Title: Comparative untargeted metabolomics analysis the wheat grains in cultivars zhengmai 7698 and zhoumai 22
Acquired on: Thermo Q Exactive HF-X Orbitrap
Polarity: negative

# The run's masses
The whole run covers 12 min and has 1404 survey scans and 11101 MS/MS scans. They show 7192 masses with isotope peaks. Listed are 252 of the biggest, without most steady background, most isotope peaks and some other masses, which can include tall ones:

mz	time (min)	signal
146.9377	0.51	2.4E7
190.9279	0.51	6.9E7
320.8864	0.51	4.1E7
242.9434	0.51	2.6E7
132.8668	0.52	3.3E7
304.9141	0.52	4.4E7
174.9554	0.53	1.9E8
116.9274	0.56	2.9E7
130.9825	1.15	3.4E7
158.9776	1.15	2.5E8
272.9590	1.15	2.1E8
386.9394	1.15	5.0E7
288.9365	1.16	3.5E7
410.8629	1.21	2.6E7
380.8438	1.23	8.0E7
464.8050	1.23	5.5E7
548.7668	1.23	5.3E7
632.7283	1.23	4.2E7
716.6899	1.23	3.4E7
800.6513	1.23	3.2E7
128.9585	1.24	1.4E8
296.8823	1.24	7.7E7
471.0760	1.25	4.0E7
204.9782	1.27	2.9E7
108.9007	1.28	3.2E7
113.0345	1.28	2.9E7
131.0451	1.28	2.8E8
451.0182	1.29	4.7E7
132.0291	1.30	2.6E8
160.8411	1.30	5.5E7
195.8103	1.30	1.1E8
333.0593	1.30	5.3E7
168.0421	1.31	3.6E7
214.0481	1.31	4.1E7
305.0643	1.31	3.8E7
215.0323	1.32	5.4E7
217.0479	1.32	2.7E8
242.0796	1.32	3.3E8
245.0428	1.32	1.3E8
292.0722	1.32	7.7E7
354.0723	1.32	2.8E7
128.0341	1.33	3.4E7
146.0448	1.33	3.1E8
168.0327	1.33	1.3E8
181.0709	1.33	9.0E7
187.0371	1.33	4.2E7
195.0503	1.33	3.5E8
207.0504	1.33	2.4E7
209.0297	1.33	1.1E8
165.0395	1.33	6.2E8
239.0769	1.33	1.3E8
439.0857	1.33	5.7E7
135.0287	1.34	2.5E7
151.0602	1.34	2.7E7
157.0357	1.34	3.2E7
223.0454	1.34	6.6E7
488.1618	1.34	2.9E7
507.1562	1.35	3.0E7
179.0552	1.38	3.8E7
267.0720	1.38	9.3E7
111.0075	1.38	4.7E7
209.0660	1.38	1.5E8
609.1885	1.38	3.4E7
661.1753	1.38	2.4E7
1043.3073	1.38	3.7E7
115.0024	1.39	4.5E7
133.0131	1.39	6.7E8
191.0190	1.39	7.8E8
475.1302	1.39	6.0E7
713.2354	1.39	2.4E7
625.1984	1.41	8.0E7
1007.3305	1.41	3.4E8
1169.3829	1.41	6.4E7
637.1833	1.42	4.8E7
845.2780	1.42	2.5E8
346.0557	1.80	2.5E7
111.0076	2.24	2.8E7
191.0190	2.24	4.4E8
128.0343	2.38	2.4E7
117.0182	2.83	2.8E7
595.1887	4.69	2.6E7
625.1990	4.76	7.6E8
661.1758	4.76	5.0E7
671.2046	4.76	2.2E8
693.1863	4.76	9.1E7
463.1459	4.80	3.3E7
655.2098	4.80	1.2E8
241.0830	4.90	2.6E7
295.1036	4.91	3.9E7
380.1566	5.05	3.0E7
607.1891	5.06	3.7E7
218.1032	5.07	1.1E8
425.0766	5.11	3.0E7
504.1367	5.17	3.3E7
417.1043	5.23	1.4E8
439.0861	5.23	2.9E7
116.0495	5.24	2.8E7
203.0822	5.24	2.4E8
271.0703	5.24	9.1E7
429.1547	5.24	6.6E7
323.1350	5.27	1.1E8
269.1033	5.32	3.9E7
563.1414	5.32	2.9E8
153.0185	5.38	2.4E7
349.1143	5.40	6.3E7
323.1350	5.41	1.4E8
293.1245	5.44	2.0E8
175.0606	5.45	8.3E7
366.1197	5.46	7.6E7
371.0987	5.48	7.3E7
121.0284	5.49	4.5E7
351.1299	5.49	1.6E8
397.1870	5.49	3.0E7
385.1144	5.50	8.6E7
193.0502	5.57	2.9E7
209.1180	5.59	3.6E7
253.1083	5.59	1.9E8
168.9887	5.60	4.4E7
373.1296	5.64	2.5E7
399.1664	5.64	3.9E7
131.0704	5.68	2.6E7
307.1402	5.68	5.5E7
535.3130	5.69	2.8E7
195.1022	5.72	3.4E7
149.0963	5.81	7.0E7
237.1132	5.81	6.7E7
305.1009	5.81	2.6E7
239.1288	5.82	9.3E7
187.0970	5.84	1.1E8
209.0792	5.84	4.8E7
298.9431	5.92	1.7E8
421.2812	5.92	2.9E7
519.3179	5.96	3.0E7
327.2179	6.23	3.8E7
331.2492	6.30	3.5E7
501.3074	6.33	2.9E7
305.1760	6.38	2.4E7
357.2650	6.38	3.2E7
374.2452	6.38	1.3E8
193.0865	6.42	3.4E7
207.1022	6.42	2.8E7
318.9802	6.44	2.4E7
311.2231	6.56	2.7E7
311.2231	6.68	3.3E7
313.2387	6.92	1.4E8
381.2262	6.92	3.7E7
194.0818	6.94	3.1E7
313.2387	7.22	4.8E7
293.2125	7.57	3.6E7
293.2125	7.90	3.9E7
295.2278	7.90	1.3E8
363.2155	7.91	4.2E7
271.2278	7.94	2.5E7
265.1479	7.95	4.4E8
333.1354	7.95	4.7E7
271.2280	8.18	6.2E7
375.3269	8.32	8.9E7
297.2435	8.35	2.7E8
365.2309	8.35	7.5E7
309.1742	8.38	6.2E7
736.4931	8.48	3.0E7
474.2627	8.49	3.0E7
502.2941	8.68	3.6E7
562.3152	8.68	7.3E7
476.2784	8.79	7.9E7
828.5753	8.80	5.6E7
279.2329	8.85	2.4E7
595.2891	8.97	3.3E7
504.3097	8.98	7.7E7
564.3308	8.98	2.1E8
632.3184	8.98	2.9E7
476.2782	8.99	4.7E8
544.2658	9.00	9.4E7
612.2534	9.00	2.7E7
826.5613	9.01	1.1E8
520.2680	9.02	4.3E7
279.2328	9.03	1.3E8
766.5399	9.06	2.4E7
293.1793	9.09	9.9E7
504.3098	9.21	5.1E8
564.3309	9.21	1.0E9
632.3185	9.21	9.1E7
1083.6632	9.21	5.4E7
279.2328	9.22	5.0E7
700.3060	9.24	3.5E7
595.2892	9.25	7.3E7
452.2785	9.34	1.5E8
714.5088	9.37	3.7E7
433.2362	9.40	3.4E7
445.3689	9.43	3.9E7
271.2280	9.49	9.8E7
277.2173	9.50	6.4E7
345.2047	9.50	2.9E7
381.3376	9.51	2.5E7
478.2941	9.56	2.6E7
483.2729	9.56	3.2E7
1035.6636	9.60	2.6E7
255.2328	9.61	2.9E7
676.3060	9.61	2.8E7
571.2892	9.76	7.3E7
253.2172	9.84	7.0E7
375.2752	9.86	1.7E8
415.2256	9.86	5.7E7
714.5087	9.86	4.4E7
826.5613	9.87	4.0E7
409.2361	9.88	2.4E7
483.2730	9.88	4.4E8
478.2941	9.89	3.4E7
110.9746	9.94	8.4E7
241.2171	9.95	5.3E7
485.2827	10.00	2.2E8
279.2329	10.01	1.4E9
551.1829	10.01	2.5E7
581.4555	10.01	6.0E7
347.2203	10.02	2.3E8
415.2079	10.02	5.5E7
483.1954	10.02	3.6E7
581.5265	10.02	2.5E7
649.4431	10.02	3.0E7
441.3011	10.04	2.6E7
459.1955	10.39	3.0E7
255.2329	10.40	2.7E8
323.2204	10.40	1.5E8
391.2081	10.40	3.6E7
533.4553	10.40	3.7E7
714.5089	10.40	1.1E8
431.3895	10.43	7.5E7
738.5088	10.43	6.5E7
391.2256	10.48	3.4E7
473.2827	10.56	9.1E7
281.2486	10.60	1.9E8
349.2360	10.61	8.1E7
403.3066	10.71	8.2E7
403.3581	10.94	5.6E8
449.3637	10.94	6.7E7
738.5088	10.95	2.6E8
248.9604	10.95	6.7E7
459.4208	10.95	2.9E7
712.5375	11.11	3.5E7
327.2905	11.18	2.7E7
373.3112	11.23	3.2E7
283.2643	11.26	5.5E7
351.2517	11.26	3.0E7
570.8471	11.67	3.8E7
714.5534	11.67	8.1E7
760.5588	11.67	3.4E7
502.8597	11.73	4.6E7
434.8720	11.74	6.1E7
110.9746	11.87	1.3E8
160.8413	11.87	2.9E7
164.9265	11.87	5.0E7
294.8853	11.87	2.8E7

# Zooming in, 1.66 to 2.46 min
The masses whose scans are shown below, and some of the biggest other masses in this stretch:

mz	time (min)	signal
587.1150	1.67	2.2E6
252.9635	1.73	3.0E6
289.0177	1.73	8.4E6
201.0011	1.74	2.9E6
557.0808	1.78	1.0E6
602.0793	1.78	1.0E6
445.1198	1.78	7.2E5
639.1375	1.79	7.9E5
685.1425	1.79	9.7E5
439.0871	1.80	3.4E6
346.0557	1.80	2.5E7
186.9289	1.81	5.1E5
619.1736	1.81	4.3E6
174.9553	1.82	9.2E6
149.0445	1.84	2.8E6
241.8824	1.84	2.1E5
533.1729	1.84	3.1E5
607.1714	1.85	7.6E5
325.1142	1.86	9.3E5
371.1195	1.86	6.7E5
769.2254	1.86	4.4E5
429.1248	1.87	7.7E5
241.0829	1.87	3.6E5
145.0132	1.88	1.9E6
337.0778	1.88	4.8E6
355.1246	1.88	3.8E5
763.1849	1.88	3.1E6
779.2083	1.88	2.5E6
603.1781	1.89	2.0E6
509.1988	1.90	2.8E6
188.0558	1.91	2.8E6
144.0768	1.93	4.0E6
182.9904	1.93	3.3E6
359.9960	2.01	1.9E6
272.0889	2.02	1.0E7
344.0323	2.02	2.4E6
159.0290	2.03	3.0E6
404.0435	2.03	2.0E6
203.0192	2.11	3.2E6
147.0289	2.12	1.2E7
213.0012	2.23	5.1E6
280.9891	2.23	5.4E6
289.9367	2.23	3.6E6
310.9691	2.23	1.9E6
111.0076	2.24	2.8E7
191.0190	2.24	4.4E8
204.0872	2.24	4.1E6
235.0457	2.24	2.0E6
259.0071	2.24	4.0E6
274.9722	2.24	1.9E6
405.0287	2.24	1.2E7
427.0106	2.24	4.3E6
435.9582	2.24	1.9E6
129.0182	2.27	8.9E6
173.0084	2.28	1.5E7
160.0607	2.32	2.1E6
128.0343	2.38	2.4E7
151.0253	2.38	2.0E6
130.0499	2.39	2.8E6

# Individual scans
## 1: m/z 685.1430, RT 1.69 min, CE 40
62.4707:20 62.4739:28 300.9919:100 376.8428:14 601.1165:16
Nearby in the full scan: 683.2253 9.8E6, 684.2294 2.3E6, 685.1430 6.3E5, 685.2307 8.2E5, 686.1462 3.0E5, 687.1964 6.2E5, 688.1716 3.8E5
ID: Ion formula probably C32H29O17-. A better scan would help confirm this. The spectrum may be mixed.

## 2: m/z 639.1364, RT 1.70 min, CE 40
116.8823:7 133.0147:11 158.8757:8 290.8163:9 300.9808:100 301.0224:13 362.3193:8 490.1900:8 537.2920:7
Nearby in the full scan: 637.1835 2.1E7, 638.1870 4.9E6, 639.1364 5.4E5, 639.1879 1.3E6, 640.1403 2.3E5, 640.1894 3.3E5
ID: Ion formula probably C31H27O15-. Another ion of the same compound would help confirm this. (p = 0.69) The spectrum may be mixed.

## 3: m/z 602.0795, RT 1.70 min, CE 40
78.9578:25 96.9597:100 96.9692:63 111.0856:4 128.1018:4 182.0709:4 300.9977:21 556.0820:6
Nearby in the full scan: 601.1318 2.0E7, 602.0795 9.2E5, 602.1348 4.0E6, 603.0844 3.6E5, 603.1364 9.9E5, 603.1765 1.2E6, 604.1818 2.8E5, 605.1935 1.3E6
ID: Likely inorganic or metal-containing ion. (p = 0.80) The spectrum may be mixed.

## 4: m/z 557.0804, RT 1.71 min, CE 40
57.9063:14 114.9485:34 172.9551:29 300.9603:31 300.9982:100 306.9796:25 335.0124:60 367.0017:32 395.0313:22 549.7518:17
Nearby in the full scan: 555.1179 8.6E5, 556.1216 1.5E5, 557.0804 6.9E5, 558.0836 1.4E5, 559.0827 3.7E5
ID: Likely inorganic or metal-containing ion. A better scan would help confirm this. (p = 0.78)

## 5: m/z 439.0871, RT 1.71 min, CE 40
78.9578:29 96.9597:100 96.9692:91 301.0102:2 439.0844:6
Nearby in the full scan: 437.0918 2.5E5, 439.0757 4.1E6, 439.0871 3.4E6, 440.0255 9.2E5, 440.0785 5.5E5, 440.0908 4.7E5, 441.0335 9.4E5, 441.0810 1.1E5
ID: Ranked ion formulas (unconfirmed): C13H28O10PS2- 0.20. The spectrum may be mixed.

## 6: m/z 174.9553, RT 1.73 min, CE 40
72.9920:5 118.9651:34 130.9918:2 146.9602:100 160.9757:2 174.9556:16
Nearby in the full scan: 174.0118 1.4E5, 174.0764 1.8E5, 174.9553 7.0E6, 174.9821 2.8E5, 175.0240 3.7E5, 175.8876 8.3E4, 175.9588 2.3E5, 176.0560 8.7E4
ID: Mass differences fit CO to 146.9602.

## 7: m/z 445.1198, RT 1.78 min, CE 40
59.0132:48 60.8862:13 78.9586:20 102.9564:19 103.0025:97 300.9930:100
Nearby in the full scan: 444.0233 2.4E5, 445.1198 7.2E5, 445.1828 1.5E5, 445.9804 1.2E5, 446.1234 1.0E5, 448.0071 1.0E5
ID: Ion formula probably C15H25O15-. A better scan would help confirm this.

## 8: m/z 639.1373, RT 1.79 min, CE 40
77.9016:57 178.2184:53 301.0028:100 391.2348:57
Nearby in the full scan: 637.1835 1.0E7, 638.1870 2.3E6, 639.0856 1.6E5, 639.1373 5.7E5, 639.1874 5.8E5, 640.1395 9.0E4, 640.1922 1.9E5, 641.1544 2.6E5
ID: Ion formula probably C31H27O15-. Another ion of the same compound would help confirm this. Some main peaks are unassigned, so the spectrum may be mixed. The spectrum may be mixed.

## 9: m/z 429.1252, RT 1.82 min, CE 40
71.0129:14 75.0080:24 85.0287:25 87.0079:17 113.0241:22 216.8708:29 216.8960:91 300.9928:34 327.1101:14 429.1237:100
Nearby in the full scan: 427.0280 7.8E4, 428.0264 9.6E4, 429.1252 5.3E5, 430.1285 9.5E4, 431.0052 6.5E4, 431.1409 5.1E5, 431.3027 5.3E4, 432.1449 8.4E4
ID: Ion formula probably C15H25O14-. A better scan would help confirm this.

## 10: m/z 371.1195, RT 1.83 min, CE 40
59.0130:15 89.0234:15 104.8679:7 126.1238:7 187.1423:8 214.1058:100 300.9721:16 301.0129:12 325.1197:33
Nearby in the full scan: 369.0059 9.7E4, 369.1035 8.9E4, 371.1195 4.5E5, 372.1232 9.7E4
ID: Composition C13H23O12-; not identified further. A better scan would help confirm this.

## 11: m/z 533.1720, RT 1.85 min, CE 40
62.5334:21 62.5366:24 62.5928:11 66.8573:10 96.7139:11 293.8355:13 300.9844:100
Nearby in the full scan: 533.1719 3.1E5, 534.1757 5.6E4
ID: Ion formula probably C19H33O17-. Another ion of the same compound would help confirm this. Some main peaks are unassigned, so the spectrum may be mixed.

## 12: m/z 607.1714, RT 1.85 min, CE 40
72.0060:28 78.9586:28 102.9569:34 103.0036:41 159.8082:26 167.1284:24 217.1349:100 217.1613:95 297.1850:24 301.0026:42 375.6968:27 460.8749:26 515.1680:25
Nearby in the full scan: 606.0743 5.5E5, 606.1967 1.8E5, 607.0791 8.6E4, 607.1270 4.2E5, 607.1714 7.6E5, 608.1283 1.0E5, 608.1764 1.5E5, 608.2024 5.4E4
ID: Not annotated.

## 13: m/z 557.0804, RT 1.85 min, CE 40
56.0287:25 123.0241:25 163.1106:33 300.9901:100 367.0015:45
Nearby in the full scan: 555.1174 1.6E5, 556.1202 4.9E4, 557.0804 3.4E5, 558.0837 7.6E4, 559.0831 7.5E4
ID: Likely inorganic or metal-containing ion. A better scan would help confirm this. (p = 0.78)

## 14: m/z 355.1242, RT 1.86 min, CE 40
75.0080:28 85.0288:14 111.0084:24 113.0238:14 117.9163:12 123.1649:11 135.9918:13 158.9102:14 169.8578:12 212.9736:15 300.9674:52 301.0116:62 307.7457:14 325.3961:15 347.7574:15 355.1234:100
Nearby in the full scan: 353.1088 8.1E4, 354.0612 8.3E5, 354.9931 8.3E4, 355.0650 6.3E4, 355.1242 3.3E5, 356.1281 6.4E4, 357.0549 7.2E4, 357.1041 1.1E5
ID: Ion formula probably C13H23O11-. Another ion of the same compound would help confirm this.

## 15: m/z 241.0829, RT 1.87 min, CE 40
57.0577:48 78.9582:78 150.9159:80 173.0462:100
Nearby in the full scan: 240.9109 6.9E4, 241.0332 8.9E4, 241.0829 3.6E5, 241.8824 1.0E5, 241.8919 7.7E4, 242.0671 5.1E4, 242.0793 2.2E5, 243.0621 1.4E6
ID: Likely inorganic or metal-containing ion. A better scan would help confirm this. (p = 0.78)

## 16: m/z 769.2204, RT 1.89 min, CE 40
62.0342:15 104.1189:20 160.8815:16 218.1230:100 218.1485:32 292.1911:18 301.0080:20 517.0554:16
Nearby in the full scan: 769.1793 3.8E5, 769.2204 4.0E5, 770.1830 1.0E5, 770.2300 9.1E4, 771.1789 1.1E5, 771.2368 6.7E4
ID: Ion formula probably C34H41O20-. A better scan would help confirm this. Some main peaks are unassigned, so the spectrum may be mixed.

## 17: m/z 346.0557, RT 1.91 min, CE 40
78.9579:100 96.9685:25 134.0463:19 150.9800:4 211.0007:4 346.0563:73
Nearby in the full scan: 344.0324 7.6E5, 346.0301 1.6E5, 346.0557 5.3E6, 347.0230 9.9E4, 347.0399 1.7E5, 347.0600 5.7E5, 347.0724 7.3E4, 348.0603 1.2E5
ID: Level 2: adenosine 5'-monophosphate | C10H14N5O7P | [M-H]- | Nc1ncnc2c1ncn2C1OC(COP(=O)(O)O)C(O)C1O The spectrum does not separate it from 3'-AMP (Nc1ncnc2c1ncn2C1OC(CO)C(OP(=O)(O)O)C1O).
Fragment ions:
78.9579 O3P-
96.9685 H2O4P-
134.0463 C5H4N5-
211.0007 C6H4N4O3P-
346.0563 C10H13N5O7P- (precursor)

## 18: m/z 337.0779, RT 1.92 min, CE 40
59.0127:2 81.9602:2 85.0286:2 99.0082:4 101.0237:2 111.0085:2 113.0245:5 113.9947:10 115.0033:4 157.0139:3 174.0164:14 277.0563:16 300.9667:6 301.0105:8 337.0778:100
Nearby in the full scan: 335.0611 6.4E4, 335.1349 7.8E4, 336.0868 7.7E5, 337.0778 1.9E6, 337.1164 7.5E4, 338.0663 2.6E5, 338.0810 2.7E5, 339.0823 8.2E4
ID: Mass differences fit C6H12O6 to 157.0139.

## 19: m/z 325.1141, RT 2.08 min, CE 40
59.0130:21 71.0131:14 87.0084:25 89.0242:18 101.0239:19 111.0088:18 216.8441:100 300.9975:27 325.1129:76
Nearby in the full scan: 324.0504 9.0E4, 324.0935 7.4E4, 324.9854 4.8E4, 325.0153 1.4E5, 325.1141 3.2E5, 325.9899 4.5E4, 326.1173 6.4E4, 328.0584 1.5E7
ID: Composition C12H21O10-; not identified further. A better scan would help confirm this.

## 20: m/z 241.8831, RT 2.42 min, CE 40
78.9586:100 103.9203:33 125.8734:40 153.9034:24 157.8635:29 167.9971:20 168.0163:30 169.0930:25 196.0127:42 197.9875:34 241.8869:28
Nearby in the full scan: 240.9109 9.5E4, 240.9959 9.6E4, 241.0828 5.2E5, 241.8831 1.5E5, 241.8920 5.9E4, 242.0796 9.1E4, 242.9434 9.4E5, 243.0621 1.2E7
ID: Likely inorganic or metal-containing ion. (p = 0.80) The spectrum may be mixed.

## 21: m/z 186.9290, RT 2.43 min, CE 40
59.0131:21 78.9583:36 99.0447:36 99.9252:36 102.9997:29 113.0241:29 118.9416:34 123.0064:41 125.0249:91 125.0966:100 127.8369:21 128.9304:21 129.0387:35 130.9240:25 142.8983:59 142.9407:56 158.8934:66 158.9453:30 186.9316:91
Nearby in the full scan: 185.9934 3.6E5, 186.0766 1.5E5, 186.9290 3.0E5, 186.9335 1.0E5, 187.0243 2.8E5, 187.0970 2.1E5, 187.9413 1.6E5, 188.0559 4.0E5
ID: No confident match or formula. The spectrum may be mixed.

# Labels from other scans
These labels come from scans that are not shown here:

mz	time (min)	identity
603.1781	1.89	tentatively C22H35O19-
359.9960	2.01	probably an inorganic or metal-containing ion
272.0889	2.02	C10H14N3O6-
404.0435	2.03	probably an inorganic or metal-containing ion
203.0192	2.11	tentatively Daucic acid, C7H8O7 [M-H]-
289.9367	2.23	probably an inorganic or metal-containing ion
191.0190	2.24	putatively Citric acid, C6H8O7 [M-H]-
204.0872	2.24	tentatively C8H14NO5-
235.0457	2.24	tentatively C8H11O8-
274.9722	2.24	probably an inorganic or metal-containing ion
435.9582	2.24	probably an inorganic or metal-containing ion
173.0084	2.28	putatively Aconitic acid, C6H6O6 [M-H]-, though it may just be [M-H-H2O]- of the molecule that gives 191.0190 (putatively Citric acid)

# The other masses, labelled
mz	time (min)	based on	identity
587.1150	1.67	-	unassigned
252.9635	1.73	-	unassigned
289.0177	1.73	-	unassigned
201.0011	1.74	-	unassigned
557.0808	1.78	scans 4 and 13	probably an inorganic or metal-containing ion
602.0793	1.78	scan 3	probably an inorganic or metal-containing ion
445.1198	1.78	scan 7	tentatively C15H25O15-
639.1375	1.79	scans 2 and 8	tentatively C31H27O15- (the spectrum may be mixed)
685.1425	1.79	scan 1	tentatively C32H29O17- (the spectrum may be mixed)
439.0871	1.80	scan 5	unassigned
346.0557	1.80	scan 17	putatively adenosine 5'-monophosphate or an isomer, C10H14N5O7P [M-H]-
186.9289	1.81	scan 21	unassigned
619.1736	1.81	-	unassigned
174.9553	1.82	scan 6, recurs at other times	unassigned (perhaps background, or a peak's tail)
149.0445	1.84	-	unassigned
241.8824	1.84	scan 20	probably an inorganic or metal-containing ion
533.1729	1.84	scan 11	tentatively C19H33O17- (the spectrum may be mixed)
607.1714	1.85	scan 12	unassigned
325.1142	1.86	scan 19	probably C12H21O10-
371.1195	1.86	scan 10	probably C13H23O12-
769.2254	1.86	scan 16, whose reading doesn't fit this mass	unassigned
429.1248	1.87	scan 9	tentatively C15H25O14-
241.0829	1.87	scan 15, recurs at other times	probably an inorganic or metal-containing ion (perhaps background, or a peak's tail)
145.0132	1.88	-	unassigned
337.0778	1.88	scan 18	unassigned
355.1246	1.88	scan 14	tentatively C13H23O11-
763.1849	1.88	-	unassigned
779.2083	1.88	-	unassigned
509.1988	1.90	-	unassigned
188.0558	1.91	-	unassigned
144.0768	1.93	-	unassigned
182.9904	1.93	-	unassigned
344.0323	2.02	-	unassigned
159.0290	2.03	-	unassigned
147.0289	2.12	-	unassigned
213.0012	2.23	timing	probably [M+Na-2H]- of the molecule that gives 191.0190 (putatively Citric acid)
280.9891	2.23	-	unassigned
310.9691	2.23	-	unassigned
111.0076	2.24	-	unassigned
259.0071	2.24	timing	probably [M-H+HCOONa]- of the molecule that gives 191.0190 (putatively Citric acid)
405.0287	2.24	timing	probably [2M+Na-2H]- of the molecule that gives 191.0190 (putatively Citric acid)
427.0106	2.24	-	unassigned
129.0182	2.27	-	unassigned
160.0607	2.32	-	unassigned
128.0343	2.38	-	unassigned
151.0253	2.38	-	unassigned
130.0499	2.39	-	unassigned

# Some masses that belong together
- At 2.24 min, 4 masses probably come from one molecule, putatively Citric acid (C6H8O7): 191.0190 [M-H]-, 213.0012 [M+Na-2H]-, 259.0071 [M-H+HCOONa]- and 405.0287 [2M+Na-2H]-.